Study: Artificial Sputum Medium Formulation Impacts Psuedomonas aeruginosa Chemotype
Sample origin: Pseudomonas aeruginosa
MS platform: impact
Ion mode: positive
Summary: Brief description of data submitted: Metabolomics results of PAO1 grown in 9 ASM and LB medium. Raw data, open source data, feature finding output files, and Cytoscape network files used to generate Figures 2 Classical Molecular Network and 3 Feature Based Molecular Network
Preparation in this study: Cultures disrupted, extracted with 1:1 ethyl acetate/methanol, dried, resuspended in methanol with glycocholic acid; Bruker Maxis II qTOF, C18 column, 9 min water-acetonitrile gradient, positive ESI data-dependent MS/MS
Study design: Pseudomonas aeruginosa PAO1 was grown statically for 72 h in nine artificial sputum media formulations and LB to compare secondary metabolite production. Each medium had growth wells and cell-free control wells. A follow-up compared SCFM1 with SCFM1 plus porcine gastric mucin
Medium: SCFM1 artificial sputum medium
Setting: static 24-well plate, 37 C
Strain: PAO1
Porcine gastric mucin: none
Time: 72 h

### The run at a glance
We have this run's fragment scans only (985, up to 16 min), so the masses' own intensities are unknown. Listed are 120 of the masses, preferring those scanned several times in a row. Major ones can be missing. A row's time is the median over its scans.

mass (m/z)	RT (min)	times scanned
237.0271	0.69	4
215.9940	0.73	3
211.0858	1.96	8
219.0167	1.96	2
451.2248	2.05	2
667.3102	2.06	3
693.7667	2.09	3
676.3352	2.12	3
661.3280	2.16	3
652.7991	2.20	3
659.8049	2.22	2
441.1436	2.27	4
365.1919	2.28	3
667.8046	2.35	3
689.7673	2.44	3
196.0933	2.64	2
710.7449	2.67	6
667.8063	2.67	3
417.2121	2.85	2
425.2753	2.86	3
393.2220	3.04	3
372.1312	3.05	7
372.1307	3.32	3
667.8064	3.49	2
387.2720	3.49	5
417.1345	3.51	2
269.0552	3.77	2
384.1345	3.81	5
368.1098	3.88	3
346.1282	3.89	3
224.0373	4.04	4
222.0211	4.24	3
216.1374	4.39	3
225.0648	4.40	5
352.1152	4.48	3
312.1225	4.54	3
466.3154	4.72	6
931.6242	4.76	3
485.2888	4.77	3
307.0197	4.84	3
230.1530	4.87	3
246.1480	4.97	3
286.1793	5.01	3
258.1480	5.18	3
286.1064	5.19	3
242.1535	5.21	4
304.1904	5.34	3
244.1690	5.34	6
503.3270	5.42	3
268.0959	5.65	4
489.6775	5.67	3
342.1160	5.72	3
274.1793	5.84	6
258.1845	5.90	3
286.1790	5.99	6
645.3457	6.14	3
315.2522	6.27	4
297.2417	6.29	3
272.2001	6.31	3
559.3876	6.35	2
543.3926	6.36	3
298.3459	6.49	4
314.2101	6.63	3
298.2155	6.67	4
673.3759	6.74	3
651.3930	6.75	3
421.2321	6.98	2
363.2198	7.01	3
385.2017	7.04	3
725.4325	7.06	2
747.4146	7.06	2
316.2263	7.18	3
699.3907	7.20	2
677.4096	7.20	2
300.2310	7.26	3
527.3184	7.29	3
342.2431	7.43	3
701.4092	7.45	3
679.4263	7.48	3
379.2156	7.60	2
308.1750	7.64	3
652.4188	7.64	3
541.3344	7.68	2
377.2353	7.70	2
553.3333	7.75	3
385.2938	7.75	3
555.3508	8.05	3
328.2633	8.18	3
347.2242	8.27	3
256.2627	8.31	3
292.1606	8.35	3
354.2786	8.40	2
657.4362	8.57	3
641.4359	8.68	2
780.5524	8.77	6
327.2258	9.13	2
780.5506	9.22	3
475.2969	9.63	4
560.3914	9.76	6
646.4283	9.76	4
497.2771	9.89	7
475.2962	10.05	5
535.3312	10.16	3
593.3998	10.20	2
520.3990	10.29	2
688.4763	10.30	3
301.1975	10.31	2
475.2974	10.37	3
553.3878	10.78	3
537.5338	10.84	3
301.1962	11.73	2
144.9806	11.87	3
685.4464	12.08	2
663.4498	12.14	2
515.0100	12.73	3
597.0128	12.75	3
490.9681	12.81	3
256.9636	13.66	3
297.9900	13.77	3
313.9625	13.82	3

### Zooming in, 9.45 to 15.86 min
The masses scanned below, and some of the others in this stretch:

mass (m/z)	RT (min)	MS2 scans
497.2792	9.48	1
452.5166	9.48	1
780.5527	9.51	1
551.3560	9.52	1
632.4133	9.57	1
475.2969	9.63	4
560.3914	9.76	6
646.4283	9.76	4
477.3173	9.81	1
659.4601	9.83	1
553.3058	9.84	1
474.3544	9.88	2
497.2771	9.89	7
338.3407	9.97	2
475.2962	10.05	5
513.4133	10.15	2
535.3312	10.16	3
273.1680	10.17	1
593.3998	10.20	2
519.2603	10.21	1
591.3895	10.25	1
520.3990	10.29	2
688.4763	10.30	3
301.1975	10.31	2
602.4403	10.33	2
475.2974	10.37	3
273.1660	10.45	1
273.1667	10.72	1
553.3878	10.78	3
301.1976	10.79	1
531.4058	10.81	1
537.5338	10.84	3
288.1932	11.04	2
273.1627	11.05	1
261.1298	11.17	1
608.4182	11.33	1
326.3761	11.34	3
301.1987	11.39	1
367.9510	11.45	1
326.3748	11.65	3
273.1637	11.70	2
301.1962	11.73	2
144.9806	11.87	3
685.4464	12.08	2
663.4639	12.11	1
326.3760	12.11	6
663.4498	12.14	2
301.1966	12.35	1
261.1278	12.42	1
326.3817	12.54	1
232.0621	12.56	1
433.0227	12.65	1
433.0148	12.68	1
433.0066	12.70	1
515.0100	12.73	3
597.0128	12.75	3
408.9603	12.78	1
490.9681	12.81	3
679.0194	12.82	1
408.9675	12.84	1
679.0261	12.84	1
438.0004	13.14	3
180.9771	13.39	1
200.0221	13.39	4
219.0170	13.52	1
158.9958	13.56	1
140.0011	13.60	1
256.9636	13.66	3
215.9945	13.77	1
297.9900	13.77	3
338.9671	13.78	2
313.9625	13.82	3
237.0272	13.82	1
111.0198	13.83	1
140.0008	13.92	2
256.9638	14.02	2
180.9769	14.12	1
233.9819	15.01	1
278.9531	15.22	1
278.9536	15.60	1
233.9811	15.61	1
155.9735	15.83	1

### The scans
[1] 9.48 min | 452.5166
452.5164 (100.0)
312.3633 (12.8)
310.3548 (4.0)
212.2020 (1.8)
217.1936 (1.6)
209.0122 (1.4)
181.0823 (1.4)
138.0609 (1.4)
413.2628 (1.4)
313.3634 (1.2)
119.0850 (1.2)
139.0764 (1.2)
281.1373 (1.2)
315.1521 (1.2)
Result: Ion C31H66N+, likely [M]+ of C31H66N; structure open.

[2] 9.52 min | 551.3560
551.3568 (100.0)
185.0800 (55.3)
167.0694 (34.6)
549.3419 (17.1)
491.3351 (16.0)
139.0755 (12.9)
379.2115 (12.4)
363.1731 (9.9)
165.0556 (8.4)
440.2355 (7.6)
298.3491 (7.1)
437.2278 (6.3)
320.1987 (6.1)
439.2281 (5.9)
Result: Best ion formula, uncertain: C31H51O8+. This scan alone may not settle the call.
Assigned peaks: 551.3568 = C31H51O8+ (precursor); 491.3351 = C29H47O6+ loss of C2H4O2; 440.2355 = C23H36O8+•; 439.2281 = C23H35O8+ loss of C8H16; 379.2115 = C21H31O6+ loss of C10H20O2; 320.1987 = C19H28O4+•; 185.0800 = C9H13O4+; 167.0694 = C9H11O3+; 139.0755 = C8H11O2+

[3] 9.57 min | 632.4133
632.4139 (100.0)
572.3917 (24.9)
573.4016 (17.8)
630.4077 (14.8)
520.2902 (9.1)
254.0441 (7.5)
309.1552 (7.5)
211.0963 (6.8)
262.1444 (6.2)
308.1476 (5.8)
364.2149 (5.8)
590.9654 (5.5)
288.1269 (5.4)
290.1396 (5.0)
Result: Neutral losses: C2H4O2 to 572.3917. Formula: undetermined. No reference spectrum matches.

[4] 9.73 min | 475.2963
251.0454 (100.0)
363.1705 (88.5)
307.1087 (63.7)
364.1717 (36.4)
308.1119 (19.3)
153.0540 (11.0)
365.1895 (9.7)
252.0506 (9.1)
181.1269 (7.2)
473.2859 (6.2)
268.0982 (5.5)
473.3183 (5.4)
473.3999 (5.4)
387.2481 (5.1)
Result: Ion C28H44O4P+, likely [M+H]+ of C28H43O4P; structure open. This scan alone may not settle the call.
Ranked candidates for C28H43O4P [M+H]+: 0.36 bis(2,4-ditert-butylphenyl) hydrogen phosphate, CC(C)(C)c1ccc(OP(=O)(O)Oc2ccc(C(C)(C)C)cc2C(C)(C)C)c(C(C)(C)C)c1; 0.05 bis(2,6-ditert-butylphenyl) hydrogen phosphate, CC(C)(C)c1cccc(C(C)(C)C)c1OP(=O)(O)Oc1c(C(C)(C)C)cccc1C(C)(C)C; 0.03 bis(4-tert-butylphenyl) 2-ethylhexyl phosphate, CCCCC(CC)COP(=O)(Oc1ccc(C(C)(C)C)cc1)Oc1ccc(C(C)(C)C)cc1; 0.03 CC(C)(C)CC(C)(C)c1ccc(OP(=O)(O)Oc2ccc(C(C)(C)CC(C)(C)C)cc2)cc1; 0.53 other
Assigned peaks: 363.1705 = C20H28O4P+ loss of C8H16; 307.1087 = C16H20O4P+ loss of C12H24; 251.0454 = C12H12O4P+

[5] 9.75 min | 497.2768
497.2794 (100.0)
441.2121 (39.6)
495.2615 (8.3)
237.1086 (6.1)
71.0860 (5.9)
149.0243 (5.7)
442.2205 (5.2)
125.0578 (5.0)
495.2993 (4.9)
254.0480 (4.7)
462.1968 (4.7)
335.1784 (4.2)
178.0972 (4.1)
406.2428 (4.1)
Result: Tentatively Cc1c(C)c(S(=O)(=O)NC(N)=NCCCC(N)C(=O)OC(C)(C)C)c(C)c2c1OC(C)(C)CC2 (C24H40N4O5S, [M+H]+). This scan alone may not settle the call.
Ranked candidates for C24H40N4O5S [M+H]+: 0.60 Cc1c(C)c(S(=O)(=O)NC(N)=NCCCC(N)C(=O)OC(C)(C)C)c(C)c2c1OC(C)(C)CC2; 0.40 other
Assigned peaks: 497.2794 = C24H41N4O5S+ (precursor); 442.2205 = C20H34N4O5S+•; 441.2121 = C20H33N4O5S+ loss of C4H8; 406.2428 = C22H34N2O5+•; 335.1784 = C18H27N2O2S+ loss of C6H14N2O3; 254.0480 = C11H12NO4S+; 237.1086 = C11H15N3O3+•; 178.0972 = C9H12N3O+; 125.0578 = C5H7N3O+•; 71.0860 = C5H11+

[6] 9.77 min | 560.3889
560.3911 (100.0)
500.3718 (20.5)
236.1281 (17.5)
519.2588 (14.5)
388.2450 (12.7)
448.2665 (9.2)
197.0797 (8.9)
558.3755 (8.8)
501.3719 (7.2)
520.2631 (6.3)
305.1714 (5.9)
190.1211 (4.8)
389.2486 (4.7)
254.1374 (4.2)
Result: Ion C31H55NNaO6+, likely [M+Na]+ of C31H55NO6; structure open. This scan alone may not settle the call.
Assigned peaks: 560.3911 = C31H55NNaO6+ (precursor); 448.2665 = C23H39NNaO6+ loss of C8H16; 388.2450 = C21H35NNaO4+ loss of C10H20O2; 254.1374 = C13H20NO4+; 236.1281 = C13H18NO3+; 197.0797 = C10H13O4+; 190.1211 = C12H16NO+

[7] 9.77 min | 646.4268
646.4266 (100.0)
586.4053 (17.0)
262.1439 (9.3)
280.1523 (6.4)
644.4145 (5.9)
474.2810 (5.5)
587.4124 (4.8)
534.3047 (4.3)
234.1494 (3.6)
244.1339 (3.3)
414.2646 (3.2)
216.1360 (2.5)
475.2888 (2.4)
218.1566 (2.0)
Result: Best ion formula, uncertain: C35H61NNaO8+.
Assigned peaks: 646.4266 = C35H61NNaO8+ (precursor); 586.4053 = C33H57NNaO6+ loss of C2H4O2; 534.3047 = C27H45NNaO8+ loss of C8H16; 475.2888 = C25H42NNaO6+•; 474.2810 = C25H41NNaO6+ loss of C10H20O2; 262.1439 = C15H20NO3+; 244.1339 = C15H18NO2+; 234.1494 = C14H20NO2+

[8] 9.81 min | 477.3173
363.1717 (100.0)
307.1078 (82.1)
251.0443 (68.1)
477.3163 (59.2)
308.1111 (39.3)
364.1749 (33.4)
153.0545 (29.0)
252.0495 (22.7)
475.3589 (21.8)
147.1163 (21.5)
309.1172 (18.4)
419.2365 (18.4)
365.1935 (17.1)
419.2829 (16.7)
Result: Best ion formula, uncertain: C26H46NaO6+. This scan alone may not settle the call. Much of the strong signal is not assigned to this ion.

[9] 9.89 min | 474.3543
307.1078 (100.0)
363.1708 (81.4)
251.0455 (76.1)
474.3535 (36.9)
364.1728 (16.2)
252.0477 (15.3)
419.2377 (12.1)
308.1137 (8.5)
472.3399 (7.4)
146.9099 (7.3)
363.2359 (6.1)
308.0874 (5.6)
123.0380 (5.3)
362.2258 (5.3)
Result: Best ion formula, uncertain: C29H48NO4+. This scan alone may not settle the call. Much of the strong signal is not assigned to this ion.

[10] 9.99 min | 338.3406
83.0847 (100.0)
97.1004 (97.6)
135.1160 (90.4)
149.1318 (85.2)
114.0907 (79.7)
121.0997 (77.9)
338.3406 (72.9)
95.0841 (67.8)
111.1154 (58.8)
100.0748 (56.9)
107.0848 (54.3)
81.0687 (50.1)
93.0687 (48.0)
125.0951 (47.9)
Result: Ion C22H44NO+, likely [M+H]+ of C22H43NO; structure open.
Assigned peaks: 338.3406 = C22H44NO+ (precursor); 149.1318 = C11H17+; 135.1160 = C10H15+; 125.0951 = C8H13O+; 121.0997 = C9H13+; 114.0907 = C6H12NO+; 111.1154 = C8H15+; 107.0848 = C8H11+; 100.0748 = C5H10NO+; 97.1004 = C7H13+; 95.0841 = C7H11+; 93.0687 = C7H9+; 83.0847 = C6H11+; 81.0687 = C6H9+

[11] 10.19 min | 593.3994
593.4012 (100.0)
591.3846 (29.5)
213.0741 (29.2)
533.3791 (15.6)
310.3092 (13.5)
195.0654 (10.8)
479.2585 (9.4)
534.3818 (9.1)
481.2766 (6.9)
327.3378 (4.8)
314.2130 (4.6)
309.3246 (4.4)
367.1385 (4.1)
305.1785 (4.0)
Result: Best ion formula, uncertain: C32H58NaO8+.

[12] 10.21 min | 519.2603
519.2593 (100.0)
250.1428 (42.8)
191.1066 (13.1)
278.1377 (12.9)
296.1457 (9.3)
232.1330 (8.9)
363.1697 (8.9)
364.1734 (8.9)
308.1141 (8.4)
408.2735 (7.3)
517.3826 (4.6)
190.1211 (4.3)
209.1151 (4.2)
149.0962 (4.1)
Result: By mass alone: 149.0962 C10H13O+. Formula: undetermined. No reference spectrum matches.

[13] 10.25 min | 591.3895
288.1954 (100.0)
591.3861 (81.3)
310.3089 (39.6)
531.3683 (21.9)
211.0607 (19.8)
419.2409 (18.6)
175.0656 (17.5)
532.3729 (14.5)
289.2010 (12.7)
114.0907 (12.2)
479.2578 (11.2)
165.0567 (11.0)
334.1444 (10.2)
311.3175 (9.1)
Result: Neutral losses: C2H4O2 to 531.3683. Formula: undetermined. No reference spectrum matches.

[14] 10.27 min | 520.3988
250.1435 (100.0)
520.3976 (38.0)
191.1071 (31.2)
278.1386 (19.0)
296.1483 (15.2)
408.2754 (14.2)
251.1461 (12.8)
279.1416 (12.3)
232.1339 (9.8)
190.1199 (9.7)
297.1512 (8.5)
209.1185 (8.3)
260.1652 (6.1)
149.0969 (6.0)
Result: Best ion formula, uncertain: C28H58NO5S+. This scan alone may not settle the call.

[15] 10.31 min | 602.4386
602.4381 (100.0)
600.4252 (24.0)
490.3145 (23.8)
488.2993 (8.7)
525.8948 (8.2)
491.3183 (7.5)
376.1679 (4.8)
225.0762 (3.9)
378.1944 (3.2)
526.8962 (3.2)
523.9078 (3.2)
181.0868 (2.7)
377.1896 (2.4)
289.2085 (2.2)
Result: Best ion formula, uncertain: C34H61NNaO6+. This scan alone may not settle the call.

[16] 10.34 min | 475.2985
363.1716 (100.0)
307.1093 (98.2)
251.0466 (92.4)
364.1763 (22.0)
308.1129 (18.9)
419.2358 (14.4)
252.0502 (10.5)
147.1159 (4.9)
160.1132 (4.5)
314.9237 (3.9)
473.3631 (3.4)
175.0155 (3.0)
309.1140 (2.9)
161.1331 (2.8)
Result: Ion C28H44O4P+, likely [M+H]+ of C28H43O4P; structure open.
Assigned peaks: 419.2358 = C24H36O4P+ loss of C4H8; 363.1716 = C20H28O4P+ loss of C8H16; 307.1093 = C16H20O4P+ loss of C12H24; 147.1159 = C11H15+

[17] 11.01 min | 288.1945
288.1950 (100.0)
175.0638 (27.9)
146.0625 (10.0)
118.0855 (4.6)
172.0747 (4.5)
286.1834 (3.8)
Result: Ion formula C18H26NO2+; adduct and structure open. This scan alone may not settle the call.

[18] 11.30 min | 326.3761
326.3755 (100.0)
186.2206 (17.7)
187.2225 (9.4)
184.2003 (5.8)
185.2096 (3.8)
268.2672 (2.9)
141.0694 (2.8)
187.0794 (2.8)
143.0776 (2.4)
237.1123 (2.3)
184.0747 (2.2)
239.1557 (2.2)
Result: Ion formula C22H48N+; adduct and structure open. This scan alone may not settle the call.

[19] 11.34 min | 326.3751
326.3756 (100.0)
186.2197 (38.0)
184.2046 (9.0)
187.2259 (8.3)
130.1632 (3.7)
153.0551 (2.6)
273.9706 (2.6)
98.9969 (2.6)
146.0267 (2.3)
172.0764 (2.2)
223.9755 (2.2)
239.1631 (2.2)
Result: Didecyl-dimethylammonium, CCCCCCCCCC[N+](C)(C)CCCCCCCCCC or a close isomer (C22H48N, [M]+). This scan alone may not settle the call.
Assigned peaks: 326.3756 = C22H48N+ (precursor); 186.2197 = C12H28N+ loss of C10H20; 184.2046 = C12H26N+ loss of C10H22

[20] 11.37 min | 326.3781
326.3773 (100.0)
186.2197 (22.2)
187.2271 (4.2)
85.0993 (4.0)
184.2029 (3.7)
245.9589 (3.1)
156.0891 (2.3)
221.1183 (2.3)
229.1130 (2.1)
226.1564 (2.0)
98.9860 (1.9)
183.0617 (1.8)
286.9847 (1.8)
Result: Ion C22H48N+, likely [M]+ of C22H48N; structure open.
Assigned peaks: 326.3773 = C22H48N+ (precursor); 186.2197 = C12H28N+ loss of C10H20

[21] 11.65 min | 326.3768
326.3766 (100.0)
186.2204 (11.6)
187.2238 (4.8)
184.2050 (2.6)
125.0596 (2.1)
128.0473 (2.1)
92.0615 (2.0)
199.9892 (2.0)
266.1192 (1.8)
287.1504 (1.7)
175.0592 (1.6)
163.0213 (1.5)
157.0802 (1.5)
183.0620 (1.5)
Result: [M]+ of C22H48N; probably Didecyl-dimethylammonium, CCCCCCCCCC[N+](C)(C)CCCCCCCCCC or a near isomer.

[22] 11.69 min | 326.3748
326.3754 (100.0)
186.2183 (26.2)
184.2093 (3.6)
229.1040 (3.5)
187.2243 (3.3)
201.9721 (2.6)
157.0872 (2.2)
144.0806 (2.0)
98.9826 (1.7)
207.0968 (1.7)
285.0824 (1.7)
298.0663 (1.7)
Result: [M]+ of C22H48N; a weak lead is Didecyl-dimethylammonium, CCCCCCCCCC[N+](C)(C)CCCCCCCCCC or something close to it.

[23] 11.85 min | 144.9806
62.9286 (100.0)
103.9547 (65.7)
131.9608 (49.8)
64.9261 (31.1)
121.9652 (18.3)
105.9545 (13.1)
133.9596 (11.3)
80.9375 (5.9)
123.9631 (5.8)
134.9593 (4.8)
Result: Reads as inorganic or metal-containing ion.

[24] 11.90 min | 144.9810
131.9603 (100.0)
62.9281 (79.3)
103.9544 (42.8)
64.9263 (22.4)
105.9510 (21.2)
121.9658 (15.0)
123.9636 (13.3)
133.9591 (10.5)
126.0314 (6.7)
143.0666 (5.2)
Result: Reads as inorganic or metal-containing ion.

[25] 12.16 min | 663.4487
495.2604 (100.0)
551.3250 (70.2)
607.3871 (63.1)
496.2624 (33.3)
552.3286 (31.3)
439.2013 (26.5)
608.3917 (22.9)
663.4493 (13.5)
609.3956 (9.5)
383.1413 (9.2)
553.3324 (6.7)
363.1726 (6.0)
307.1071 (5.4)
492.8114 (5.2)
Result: [M+H]+ of C42H63O4P, probably Tris(2,4-di-tert-butylphenyl)phosphate, CC(C)(C)c1ccc(OP(=O)(Oc2ccc(C(C)(C)C)cc2C(C)(C)C)Oc2ccc(C(C)(C)C)cc2C(C)(C)C)c(C(C)(C)C)c1. Likely class: Organic phosphoric acids and derivatives.
Ranked candidates for C42H63O4P [M+H]+: 0.83 Tris(2,4-di-tert-butylphenyl)phosphate, CC(C)(C)c1ccc(OP(=O)(Oc2ccc(C(C)(C)C)cc2C(C)(C)C)Oc2ccc(C(C)(C)C)cc2C(C)(C)C)c(C(C)(C)C)c1; 0.17 other
Assigned peaks: 663.4493 = C42H64O4P+ (precursor); 607.3871 = C38H56O4P+ loss of C4H8; 551.3250 = C34H48O4P+ loss of C8H16; 495.2604 = C30H40O4P+ loss of C12H24; 439.2013 = C26H32O4P+; 383.1413 = C22H24O4P+; 307.1071 = C16H20O4P+

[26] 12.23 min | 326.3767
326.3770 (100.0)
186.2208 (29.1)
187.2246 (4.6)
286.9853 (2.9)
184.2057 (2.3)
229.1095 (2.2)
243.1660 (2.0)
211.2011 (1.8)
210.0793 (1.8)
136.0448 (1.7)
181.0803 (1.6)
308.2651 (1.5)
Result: [M]+ of C22H48N; a weak lead is Didecyl-dimethylammonium, CCCCCCCCCC[N+](C)(C)CCCCCCCCCC or something close to it. This scan alone may not settle the call.
Assigned peaks: 326.3770 = C22H48N+ (precursor); 186.2208 = C12H28N+ loss of C10H20; 184.2057 = C12H26N+ loss of C10H22

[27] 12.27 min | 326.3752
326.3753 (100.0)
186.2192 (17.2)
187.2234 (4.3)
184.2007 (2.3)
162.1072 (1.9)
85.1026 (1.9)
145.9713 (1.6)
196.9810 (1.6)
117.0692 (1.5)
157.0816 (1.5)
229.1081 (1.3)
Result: [M]+ of C22H48N; a weak lead is Didecyl-dimethylammonium, CCCCCCCCCC[N+](C)(C)CCCCCCCCCC or something close to it.

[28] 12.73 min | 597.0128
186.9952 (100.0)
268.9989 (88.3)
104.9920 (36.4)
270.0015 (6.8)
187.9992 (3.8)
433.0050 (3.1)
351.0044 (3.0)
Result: Likely salt cluster ion: C14H21O14Na8+.

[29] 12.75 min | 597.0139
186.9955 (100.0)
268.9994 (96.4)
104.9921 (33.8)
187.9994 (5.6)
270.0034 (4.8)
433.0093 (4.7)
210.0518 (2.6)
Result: Likely salt cluster ion: C14H21O14Na8+.

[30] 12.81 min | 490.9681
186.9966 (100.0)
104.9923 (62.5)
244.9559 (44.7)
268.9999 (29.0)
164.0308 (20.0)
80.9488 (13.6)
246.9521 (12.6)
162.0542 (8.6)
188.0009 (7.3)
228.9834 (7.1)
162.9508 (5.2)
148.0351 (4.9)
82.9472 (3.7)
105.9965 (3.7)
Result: Tentative formulas, best first: C15H11N2O13S2+, score 0.22. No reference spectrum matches.

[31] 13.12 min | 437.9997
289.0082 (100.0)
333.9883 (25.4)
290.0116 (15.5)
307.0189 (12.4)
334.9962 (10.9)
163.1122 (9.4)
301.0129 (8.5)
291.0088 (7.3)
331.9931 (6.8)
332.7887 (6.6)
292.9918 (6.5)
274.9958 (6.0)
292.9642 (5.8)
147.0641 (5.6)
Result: By mass alone: 163.1122 C11H15O+. Formula: undetermined. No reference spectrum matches.

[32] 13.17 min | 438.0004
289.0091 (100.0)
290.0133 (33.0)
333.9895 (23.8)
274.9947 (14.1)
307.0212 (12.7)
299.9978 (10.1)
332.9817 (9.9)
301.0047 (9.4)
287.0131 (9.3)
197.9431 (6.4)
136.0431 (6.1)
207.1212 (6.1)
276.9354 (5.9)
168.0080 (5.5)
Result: Tentative formulas, best first: C18H13ClNO8S+, score 0.09. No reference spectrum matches.

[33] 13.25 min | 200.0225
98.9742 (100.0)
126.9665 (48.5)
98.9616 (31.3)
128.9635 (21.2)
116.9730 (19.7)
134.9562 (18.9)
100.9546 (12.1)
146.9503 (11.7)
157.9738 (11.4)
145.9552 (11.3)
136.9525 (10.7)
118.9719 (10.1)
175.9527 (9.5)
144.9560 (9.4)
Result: Reads as inorganic or metal-containing ion.

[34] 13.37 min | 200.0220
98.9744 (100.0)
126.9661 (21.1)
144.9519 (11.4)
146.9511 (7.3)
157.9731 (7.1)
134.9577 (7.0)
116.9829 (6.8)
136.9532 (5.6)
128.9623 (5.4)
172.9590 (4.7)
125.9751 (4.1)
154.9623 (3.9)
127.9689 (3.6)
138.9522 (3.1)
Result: Reads as inorganic or metal-containing ion.

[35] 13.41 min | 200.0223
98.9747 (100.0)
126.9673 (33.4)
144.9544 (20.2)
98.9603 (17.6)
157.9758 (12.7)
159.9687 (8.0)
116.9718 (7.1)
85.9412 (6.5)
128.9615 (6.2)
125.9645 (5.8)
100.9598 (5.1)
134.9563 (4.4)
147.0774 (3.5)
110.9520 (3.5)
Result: Reads as inorganic or metal-containing ion.

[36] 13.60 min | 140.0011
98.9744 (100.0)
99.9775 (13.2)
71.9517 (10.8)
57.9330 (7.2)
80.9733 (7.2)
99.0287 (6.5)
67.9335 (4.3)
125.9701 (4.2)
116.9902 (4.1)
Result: Reads as inorganic or metal-containing ion.

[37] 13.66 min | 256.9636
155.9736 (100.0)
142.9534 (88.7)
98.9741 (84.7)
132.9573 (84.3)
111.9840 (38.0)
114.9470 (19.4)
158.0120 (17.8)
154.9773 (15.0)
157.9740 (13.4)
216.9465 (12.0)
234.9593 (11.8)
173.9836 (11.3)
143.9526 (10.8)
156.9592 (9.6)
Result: Reads as inorganic or metal-containing ion.

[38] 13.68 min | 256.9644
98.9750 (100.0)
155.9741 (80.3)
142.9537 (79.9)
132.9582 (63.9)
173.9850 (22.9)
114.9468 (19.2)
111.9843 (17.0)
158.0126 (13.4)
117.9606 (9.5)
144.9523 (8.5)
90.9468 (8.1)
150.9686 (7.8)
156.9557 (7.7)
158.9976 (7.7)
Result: Reads as inorganic or metal-containing ion.

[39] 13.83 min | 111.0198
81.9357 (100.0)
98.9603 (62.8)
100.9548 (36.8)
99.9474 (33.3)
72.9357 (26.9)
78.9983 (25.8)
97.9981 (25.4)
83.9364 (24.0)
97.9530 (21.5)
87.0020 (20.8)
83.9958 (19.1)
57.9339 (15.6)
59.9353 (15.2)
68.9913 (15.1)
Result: Reads as inorganic or metal-containing ion.

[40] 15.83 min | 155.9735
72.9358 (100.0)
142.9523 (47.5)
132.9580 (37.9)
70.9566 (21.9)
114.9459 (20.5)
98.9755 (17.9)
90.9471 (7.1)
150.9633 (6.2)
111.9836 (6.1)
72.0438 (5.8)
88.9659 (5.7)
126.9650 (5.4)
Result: Reads as inorganic or metal-containing ion.

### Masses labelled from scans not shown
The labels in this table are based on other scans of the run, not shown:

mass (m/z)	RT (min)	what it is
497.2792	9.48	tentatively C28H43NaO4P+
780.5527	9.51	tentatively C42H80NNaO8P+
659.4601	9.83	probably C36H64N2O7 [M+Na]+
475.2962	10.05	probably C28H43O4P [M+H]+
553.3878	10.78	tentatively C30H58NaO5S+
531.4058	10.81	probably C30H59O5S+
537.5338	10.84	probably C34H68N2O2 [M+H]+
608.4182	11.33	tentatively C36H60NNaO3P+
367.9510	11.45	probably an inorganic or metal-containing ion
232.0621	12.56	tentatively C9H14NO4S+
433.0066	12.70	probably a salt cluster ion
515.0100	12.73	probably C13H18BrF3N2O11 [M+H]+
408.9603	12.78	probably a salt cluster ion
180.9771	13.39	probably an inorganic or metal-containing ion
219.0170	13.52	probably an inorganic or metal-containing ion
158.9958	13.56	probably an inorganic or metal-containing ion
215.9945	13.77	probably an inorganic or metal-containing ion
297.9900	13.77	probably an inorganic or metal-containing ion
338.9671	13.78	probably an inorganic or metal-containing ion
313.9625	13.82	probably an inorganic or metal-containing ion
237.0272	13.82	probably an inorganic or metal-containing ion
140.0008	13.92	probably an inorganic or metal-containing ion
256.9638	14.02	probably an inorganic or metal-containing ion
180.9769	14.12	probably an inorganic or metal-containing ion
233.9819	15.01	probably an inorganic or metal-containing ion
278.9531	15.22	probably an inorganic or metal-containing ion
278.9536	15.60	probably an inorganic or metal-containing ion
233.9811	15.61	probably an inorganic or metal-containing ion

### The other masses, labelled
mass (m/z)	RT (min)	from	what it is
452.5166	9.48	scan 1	probably C31H66N [M]+
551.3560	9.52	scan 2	tentatively C31H51O8+
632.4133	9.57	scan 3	unassigned
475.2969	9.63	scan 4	probably C28H43O4P [M+H]+
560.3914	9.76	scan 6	probably C31H55NO6 [M+Na]+
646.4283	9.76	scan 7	tentatively C35H61NNaO8+
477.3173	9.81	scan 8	tentatively C26H46NaO6+ (the spectrum may be mixed)
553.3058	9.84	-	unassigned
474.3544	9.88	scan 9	tentatively C29H48NO4+ (the spectrum may be mixed)
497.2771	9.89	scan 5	tentatively Cc1c(C)c(S(=O)(=O)NC(N)=NCCCC(N)C(=O)OC(C)(C)C)c(C)c2c1OC(C)(C)CC2, C24H40N4O5S [M+H]+
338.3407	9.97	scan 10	probably C22H43NO [M+H]+
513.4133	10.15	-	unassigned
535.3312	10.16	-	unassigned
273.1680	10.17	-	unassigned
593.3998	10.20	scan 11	tentatively C32H58NaO8+
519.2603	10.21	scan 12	unassigned
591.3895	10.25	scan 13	unassigned
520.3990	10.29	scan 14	tentatively C28H58NO5S+
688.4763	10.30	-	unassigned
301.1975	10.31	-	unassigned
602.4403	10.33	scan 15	tentatively C34H61NNaO6+
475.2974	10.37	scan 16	probably C28H43O4P [M+H]+
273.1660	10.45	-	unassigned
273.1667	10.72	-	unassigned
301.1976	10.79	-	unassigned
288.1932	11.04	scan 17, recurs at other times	probably C18H26NO2+ (perhaps background, or a peak's tail)
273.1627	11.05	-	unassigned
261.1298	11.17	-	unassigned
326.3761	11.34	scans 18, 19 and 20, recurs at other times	likely Didecyl-dimethylammonium or an isomer, C22H48N [M]+, usually a lab contaminant (perhaps background, or a peak's tail)
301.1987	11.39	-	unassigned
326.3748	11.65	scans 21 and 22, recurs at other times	likely Didecyl-dimethylammonium or an isomer, C22H48N [M]+, usually a lab contaminant (perhaps background, or a peak's tail)
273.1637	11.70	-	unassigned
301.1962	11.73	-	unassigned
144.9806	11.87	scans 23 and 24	probably an inorganic or metal-containing ion
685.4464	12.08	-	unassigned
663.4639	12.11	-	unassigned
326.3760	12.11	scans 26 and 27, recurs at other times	tentatively Didecyl-dimethylammonium or an isomer, C22H48N [M]+, usually a lab contaminant (perhaps background, or a peak's tail)
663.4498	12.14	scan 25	likely Tris(2,4-di-tert-butylphenyl)phosphate, C42H63O4P [M+H]+, usually a lab contaminant
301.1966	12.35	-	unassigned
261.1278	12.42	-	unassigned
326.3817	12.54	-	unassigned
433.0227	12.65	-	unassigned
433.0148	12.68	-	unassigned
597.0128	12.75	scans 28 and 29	probably a salt cluster ion
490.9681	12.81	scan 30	unassigned
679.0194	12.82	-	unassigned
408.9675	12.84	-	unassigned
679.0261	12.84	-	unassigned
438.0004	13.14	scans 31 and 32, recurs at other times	unassigned (perhaps background, or a peak's tail)
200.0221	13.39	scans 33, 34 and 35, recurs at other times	probably an inorganic or metal-containing ion (perhaps background, or a peak's tail)
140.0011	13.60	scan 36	probably an inorganic or metal-containing ion
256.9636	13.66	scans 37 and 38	probably an inorganic or metal-containing ion
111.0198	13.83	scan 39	probably an inorganic or metal-containing ion
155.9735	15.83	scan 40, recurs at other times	probably an inorganic or metal-containing ion (perhaps background, or a peak's tail)